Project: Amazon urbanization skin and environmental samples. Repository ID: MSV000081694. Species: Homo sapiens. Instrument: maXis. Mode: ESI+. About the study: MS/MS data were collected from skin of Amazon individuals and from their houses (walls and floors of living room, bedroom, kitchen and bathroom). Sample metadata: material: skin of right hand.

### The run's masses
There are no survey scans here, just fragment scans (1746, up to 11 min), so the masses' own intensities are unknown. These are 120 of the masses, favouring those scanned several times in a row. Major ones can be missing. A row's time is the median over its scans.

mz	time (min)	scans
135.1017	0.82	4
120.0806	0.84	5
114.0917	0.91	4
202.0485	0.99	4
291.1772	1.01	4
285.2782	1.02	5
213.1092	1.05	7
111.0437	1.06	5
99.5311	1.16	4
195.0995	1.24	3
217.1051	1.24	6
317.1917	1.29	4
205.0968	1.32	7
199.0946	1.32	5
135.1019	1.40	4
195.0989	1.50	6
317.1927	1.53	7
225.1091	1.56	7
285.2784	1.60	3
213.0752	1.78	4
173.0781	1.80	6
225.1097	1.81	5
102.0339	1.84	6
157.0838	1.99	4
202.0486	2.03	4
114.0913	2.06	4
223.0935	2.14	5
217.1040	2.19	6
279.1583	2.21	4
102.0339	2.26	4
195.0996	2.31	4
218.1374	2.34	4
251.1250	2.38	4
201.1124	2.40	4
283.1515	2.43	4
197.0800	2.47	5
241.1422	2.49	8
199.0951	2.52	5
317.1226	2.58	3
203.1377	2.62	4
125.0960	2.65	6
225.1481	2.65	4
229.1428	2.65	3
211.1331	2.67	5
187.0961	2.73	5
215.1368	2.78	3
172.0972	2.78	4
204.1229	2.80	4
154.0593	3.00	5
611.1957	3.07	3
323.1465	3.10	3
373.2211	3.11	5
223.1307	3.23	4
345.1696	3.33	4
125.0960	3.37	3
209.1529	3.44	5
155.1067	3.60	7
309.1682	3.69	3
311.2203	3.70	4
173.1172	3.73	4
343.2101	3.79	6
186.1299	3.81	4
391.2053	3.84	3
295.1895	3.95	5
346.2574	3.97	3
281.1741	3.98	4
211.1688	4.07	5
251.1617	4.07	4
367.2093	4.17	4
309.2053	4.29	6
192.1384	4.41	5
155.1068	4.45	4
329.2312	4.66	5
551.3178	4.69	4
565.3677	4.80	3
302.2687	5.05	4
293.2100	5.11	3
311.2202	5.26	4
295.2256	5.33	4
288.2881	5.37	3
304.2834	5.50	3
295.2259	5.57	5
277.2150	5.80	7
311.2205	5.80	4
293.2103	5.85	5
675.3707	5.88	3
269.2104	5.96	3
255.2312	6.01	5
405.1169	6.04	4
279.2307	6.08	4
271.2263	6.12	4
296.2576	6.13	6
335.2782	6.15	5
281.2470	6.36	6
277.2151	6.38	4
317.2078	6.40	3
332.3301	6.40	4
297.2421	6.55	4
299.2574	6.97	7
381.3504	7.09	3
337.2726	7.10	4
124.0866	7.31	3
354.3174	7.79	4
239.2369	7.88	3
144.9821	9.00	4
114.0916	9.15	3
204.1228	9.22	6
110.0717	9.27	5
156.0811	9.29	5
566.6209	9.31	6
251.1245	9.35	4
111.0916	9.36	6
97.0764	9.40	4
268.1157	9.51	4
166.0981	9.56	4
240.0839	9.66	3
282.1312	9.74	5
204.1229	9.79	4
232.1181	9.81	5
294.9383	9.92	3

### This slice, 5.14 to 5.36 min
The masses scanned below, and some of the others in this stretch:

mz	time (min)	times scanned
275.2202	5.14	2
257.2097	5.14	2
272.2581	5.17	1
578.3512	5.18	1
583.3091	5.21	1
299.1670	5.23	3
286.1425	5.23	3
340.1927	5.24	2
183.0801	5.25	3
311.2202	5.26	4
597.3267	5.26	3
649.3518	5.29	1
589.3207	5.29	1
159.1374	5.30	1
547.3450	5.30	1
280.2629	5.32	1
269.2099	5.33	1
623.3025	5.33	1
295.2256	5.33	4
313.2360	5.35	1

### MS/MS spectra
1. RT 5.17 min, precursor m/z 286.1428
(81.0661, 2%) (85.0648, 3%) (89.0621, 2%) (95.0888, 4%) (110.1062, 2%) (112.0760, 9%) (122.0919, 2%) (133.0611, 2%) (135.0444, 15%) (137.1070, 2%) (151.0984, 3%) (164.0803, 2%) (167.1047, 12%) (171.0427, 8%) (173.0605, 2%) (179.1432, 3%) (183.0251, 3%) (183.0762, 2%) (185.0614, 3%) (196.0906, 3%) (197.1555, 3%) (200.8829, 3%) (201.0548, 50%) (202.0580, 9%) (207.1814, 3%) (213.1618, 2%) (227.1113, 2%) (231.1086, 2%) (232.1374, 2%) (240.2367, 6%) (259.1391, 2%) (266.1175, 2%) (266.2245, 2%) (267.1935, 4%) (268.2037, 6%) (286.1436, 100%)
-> [M+H]+ of C17H19NO3; a weak lead is Piperine, O=C(C=CC=Cc1ccc2c(c1)OCO2)N1CCCCC1 or something close to it. (p = 0.66). Class: Benzodioxoles.
Candidates for C17H19NO3 [M+H]+, with the chance of each:
Piperine, O=C(C=CC=Cc1ccc2c(c1)OCO2)N1CCCCC1 32%
CC1CCCN1C(=O)C=CC=Cc1ccc2c(c1)OCO2 7%
something else 61%
Fragment ions:
85.0648 C5H9O+
112.0760 C6H10NO+
135.0444 C8H7O2+
173.0605 C11H9O2+
201.0548 C12H9O3+ (loss of C5H11N)
286.1436 precursor

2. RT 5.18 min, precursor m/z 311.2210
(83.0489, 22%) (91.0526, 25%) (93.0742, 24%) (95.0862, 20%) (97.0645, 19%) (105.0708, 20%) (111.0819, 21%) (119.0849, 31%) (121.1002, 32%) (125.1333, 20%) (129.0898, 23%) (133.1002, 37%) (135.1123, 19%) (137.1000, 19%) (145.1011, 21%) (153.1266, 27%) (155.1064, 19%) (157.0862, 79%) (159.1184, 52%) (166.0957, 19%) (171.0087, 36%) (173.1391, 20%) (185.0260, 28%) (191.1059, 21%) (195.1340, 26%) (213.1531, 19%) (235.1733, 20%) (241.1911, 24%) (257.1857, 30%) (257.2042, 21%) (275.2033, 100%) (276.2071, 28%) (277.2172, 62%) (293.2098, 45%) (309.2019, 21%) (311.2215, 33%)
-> Precursor loses H2O to 293.2098. By mass alone: 135.1123 C5H15N2O2+, 125.1333 C9H17+, 119.0849 C9H11+, 105.0708 C8H9+, 95.0862 C7H11+.

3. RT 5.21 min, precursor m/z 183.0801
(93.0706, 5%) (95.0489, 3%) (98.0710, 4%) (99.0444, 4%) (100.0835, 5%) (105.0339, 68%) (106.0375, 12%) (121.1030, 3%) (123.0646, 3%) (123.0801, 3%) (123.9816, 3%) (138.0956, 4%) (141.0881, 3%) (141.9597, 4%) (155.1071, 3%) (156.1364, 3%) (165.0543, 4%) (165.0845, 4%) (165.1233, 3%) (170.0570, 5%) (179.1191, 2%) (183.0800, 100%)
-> [M+H]+ of C13H10O; best candidate, uncertain: Benzophenone, O=C(c1ccccc1)c1ccccc1. (p = 0.54).
Candidates for C13H10O [M+H]+, with the chance of each:
Benzophenone, O=C(c1ccccc1)c1ccccc1 54%
something else 46%
Fragment ions:
105.0339 C7H5O+ (loss of C6H6)
183.0800 precursor

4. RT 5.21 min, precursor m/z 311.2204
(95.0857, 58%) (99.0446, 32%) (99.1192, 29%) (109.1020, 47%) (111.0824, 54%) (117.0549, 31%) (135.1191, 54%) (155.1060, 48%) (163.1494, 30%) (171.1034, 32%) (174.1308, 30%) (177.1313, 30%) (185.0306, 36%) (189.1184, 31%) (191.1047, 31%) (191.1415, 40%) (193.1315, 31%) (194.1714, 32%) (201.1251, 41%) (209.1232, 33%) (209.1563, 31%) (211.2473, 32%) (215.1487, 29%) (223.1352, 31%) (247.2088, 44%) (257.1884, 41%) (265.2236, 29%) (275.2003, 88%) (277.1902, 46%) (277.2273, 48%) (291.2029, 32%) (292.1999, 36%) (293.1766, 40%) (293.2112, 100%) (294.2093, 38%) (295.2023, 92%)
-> Best ion formula, uncertain: C18H31O4+. Some main peaks are unassigned, so the spectrum may be mixed.

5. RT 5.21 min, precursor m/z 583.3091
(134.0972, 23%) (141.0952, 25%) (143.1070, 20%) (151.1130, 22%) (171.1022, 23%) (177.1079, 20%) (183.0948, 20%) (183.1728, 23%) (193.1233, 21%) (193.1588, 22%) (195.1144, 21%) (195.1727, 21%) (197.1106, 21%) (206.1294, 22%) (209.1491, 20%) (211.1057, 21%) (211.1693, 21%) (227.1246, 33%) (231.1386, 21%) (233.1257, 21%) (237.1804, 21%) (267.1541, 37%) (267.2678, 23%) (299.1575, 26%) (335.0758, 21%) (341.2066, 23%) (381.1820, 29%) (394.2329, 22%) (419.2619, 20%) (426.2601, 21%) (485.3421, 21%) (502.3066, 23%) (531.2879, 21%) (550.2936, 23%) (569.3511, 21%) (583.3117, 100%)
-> Best ion formula, uncertain: C28H48NaO11+. This ion alone may not settle the call.

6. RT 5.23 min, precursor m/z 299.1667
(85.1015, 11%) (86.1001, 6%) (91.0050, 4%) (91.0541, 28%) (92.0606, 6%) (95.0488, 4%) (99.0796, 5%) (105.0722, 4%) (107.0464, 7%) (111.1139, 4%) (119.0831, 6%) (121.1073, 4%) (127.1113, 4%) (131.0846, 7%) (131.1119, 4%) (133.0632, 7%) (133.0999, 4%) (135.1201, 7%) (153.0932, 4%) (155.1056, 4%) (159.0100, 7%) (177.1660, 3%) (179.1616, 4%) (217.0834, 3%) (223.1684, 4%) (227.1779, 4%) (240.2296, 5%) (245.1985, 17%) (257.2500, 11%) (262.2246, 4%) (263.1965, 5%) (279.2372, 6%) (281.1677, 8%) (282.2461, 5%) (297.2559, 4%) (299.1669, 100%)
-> By mass alone: 91.0541 C7H7+, 85.1015 C6H13+. Commonly read as 91.0541 (benzyl or tropylium), though other structures fit.

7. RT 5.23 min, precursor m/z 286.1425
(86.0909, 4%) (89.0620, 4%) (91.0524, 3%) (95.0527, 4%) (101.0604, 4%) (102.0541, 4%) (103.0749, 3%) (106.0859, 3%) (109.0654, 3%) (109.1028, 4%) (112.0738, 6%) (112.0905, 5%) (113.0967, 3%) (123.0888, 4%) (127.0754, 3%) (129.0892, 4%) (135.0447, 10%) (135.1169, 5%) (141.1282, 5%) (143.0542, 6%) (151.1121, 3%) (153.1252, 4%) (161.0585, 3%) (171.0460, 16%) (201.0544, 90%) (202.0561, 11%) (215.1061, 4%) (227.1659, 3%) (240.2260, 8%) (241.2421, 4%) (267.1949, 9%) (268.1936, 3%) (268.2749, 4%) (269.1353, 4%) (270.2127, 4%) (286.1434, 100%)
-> Best ion formula, uncertain: C17H20NO3+. (p = 0.85). Class: Benzodioxoles.
Fragment ions:
101.0604 C5H9O2+
102.0541 C4H8NO2+
135.0447 C8H7O2+
135.1169 C10H15+
201.0544 C12H9O3+ (loss of C5H11N)
215.1061 C14H15O2+ (loss of C3H5NO)
286.1434 precursor

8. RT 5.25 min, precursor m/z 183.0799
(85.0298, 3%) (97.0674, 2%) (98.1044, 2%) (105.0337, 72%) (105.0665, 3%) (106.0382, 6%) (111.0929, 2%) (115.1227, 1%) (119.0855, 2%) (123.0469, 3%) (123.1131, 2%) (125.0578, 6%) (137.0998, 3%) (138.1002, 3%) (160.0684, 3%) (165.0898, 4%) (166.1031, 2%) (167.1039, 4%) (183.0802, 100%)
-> [M+H]+ of C13H10O; best candidate, uncertain: Benzophenone, O=C(c1ccccc1)c1ccccc1. This spectrum alone may not be enough to confirm it. (p = 0.58).
Candidates for C13H10O [M+H]+, with the chance of each:
Benzophenone, O=C(c1ccccc1)c1ccccc1 58%
something else 42%
Fragment ions:
105.0337 C7H5O+ (loss of C6H6)
183.0802 precursor

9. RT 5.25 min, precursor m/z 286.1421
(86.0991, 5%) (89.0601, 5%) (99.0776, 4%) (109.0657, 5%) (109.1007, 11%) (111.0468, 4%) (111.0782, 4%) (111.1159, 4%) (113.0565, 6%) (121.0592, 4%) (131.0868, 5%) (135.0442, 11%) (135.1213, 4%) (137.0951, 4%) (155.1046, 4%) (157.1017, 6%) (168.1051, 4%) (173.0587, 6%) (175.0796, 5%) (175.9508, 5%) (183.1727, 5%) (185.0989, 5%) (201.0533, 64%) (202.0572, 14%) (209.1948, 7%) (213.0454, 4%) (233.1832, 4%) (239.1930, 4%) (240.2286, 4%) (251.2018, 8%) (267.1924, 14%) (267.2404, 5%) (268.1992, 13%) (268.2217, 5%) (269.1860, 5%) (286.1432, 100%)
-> Best ion formula, uncertain: C17H20NO3+. A better scan would help confirm this. (p = 0.83).
Fragment ions:
109.0657 C7H9O+
109.1007 C8H13+
111.1159 C8H15+
135.0442 C8H7O2+
137.0951 C9H13O+
157.1017 C12H13+
173.0587 C11H9O2+
201.0533 C12H9O3+ (loss of C5H11N)
286.1432 precursor

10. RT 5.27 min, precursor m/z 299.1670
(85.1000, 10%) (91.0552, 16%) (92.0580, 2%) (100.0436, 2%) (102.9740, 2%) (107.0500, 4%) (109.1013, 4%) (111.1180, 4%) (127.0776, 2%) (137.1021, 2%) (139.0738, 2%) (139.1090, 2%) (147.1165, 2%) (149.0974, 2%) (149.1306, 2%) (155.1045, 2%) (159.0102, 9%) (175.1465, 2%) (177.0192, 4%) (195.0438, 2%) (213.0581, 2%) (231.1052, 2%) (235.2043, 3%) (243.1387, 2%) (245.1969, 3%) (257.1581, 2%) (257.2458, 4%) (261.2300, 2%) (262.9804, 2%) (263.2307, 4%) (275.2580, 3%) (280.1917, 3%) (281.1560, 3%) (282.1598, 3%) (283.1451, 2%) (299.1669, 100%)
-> Precursor loses H2O to 281.1560, C5H8 to 231.1052. Ranked ion formulas (unconfirmed): C16H27O3S+, score 0.60. The first would be C16H26O3S as [M+H]+. Under C16H27O3S+: peaks explained: 281.1560 C16H25O2S+, 257.1581 C14H25O2S+, 235.2043 C16H27O+, 231.1052 C11H19O3S+, 213.0581 C10H13O3S+, 159.0102 C6H7O3S+, 147.1165 C11H15+, 109.1013 C8H13+, 107.0500 C7H7O+, 91.0552 C7H7+, 85.1000 C6H13+.

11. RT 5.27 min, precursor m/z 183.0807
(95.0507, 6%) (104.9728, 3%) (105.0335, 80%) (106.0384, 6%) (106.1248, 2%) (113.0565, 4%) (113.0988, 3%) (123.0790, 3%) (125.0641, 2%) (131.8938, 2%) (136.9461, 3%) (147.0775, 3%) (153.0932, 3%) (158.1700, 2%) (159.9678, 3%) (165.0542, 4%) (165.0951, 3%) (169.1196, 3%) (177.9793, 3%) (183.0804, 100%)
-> [M+H]+ of C13H10O; best candidate, uncertain: Benzophenone, O=C(c1ccccc1)c1ccccc1. This spectrum alone may not be enough to confirm it. (p = 0.51).
Candidates for C13H10O [M+H]+, with the chance of each:
Benzophenone, O=C(c1ccccc1)c1ccccc1 51%
something else 49%
Fragment ions:
105.0335 C7H5O+ (loss of C6H6)
183.0804 precursor

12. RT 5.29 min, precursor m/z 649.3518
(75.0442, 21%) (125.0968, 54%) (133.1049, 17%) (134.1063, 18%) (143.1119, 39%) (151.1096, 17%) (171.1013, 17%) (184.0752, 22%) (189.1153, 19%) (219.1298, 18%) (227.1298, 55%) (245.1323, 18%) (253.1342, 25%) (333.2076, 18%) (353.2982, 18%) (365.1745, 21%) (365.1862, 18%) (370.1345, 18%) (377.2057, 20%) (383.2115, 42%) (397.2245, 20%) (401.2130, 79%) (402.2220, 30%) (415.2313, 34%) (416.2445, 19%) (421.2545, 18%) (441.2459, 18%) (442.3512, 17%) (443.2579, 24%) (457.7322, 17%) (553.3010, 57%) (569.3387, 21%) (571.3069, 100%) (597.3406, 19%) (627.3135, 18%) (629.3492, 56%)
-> Precursor loses C6H6 to 571.3069. By mass alone: 125.0968 C8H13O+, 75.0442 C3H7O2+.

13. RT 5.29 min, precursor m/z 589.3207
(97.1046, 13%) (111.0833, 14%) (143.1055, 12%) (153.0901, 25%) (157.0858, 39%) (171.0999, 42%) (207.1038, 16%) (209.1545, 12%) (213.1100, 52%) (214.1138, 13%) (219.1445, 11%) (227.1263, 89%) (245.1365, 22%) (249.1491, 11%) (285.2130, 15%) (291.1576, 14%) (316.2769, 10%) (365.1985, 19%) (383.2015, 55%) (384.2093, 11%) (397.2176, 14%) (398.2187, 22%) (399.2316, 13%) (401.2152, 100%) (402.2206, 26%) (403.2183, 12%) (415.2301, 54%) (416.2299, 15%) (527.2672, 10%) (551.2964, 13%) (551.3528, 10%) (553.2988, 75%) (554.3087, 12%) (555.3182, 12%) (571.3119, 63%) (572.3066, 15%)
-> Precursor loses H2O to 571.3119, 2 H2O to 553.2988.

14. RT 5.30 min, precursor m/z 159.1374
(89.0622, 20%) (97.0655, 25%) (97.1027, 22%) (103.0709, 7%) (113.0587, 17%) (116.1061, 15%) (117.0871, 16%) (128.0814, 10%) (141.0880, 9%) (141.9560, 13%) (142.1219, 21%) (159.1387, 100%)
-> Best ion formula, uncertain: C9H19O2+.

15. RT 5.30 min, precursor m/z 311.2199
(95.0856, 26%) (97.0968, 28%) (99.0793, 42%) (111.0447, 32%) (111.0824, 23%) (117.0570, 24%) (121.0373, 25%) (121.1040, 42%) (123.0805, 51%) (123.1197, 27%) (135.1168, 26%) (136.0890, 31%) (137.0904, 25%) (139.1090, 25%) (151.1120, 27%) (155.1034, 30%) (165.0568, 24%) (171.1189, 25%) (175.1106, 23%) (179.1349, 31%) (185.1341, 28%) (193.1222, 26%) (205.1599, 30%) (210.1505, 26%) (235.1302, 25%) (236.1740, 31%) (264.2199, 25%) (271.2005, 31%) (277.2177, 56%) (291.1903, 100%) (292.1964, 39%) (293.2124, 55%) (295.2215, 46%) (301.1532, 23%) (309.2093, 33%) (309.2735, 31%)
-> By mass alone: 135.1168 C10H15+, 111.0447 C6H7O2+, 95.0856 C7H11+.

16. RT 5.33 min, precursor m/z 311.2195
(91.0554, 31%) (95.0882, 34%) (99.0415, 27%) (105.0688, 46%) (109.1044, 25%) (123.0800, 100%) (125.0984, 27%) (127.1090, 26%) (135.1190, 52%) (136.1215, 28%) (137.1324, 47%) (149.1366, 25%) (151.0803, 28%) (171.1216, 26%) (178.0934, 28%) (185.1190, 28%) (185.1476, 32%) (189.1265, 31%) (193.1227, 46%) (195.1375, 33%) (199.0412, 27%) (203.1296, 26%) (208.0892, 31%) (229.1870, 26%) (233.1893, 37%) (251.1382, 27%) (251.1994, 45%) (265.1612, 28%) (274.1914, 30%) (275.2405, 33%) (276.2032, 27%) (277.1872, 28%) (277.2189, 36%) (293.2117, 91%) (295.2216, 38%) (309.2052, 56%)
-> Precursor loses C2H4O2 to 251.1994. By mass alone: 137.1324 C10H17+.

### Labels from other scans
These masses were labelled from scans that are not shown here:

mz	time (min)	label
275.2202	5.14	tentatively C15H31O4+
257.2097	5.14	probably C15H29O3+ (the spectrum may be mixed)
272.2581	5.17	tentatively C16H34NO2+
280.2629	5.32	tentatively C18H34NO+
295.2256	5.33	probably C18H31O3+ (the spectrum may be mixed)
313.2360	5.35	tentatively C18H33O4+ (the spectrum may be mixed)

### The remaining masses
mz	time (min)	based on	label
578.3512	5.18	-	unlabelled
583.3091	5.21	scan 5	tentatively C28H48NaO11+
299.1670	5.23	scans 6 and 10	unlabelled
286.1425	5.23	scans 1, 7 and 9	tentatively Piperine or an isomer, C17H19NO3 [M+H]+
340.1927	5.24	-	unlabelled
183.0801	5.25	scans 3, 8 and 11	tentatively Benzophenone, C13H10O [M+H]+, usually a lab contaminant
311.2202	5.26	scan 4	tentatively C18H31O4+ (the spectrum may be mixed)
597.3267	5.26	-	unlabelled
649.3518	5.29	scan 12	unlabelled
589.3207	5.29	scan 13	unlabelled
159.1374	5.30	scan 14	tentatively C9H19O2+
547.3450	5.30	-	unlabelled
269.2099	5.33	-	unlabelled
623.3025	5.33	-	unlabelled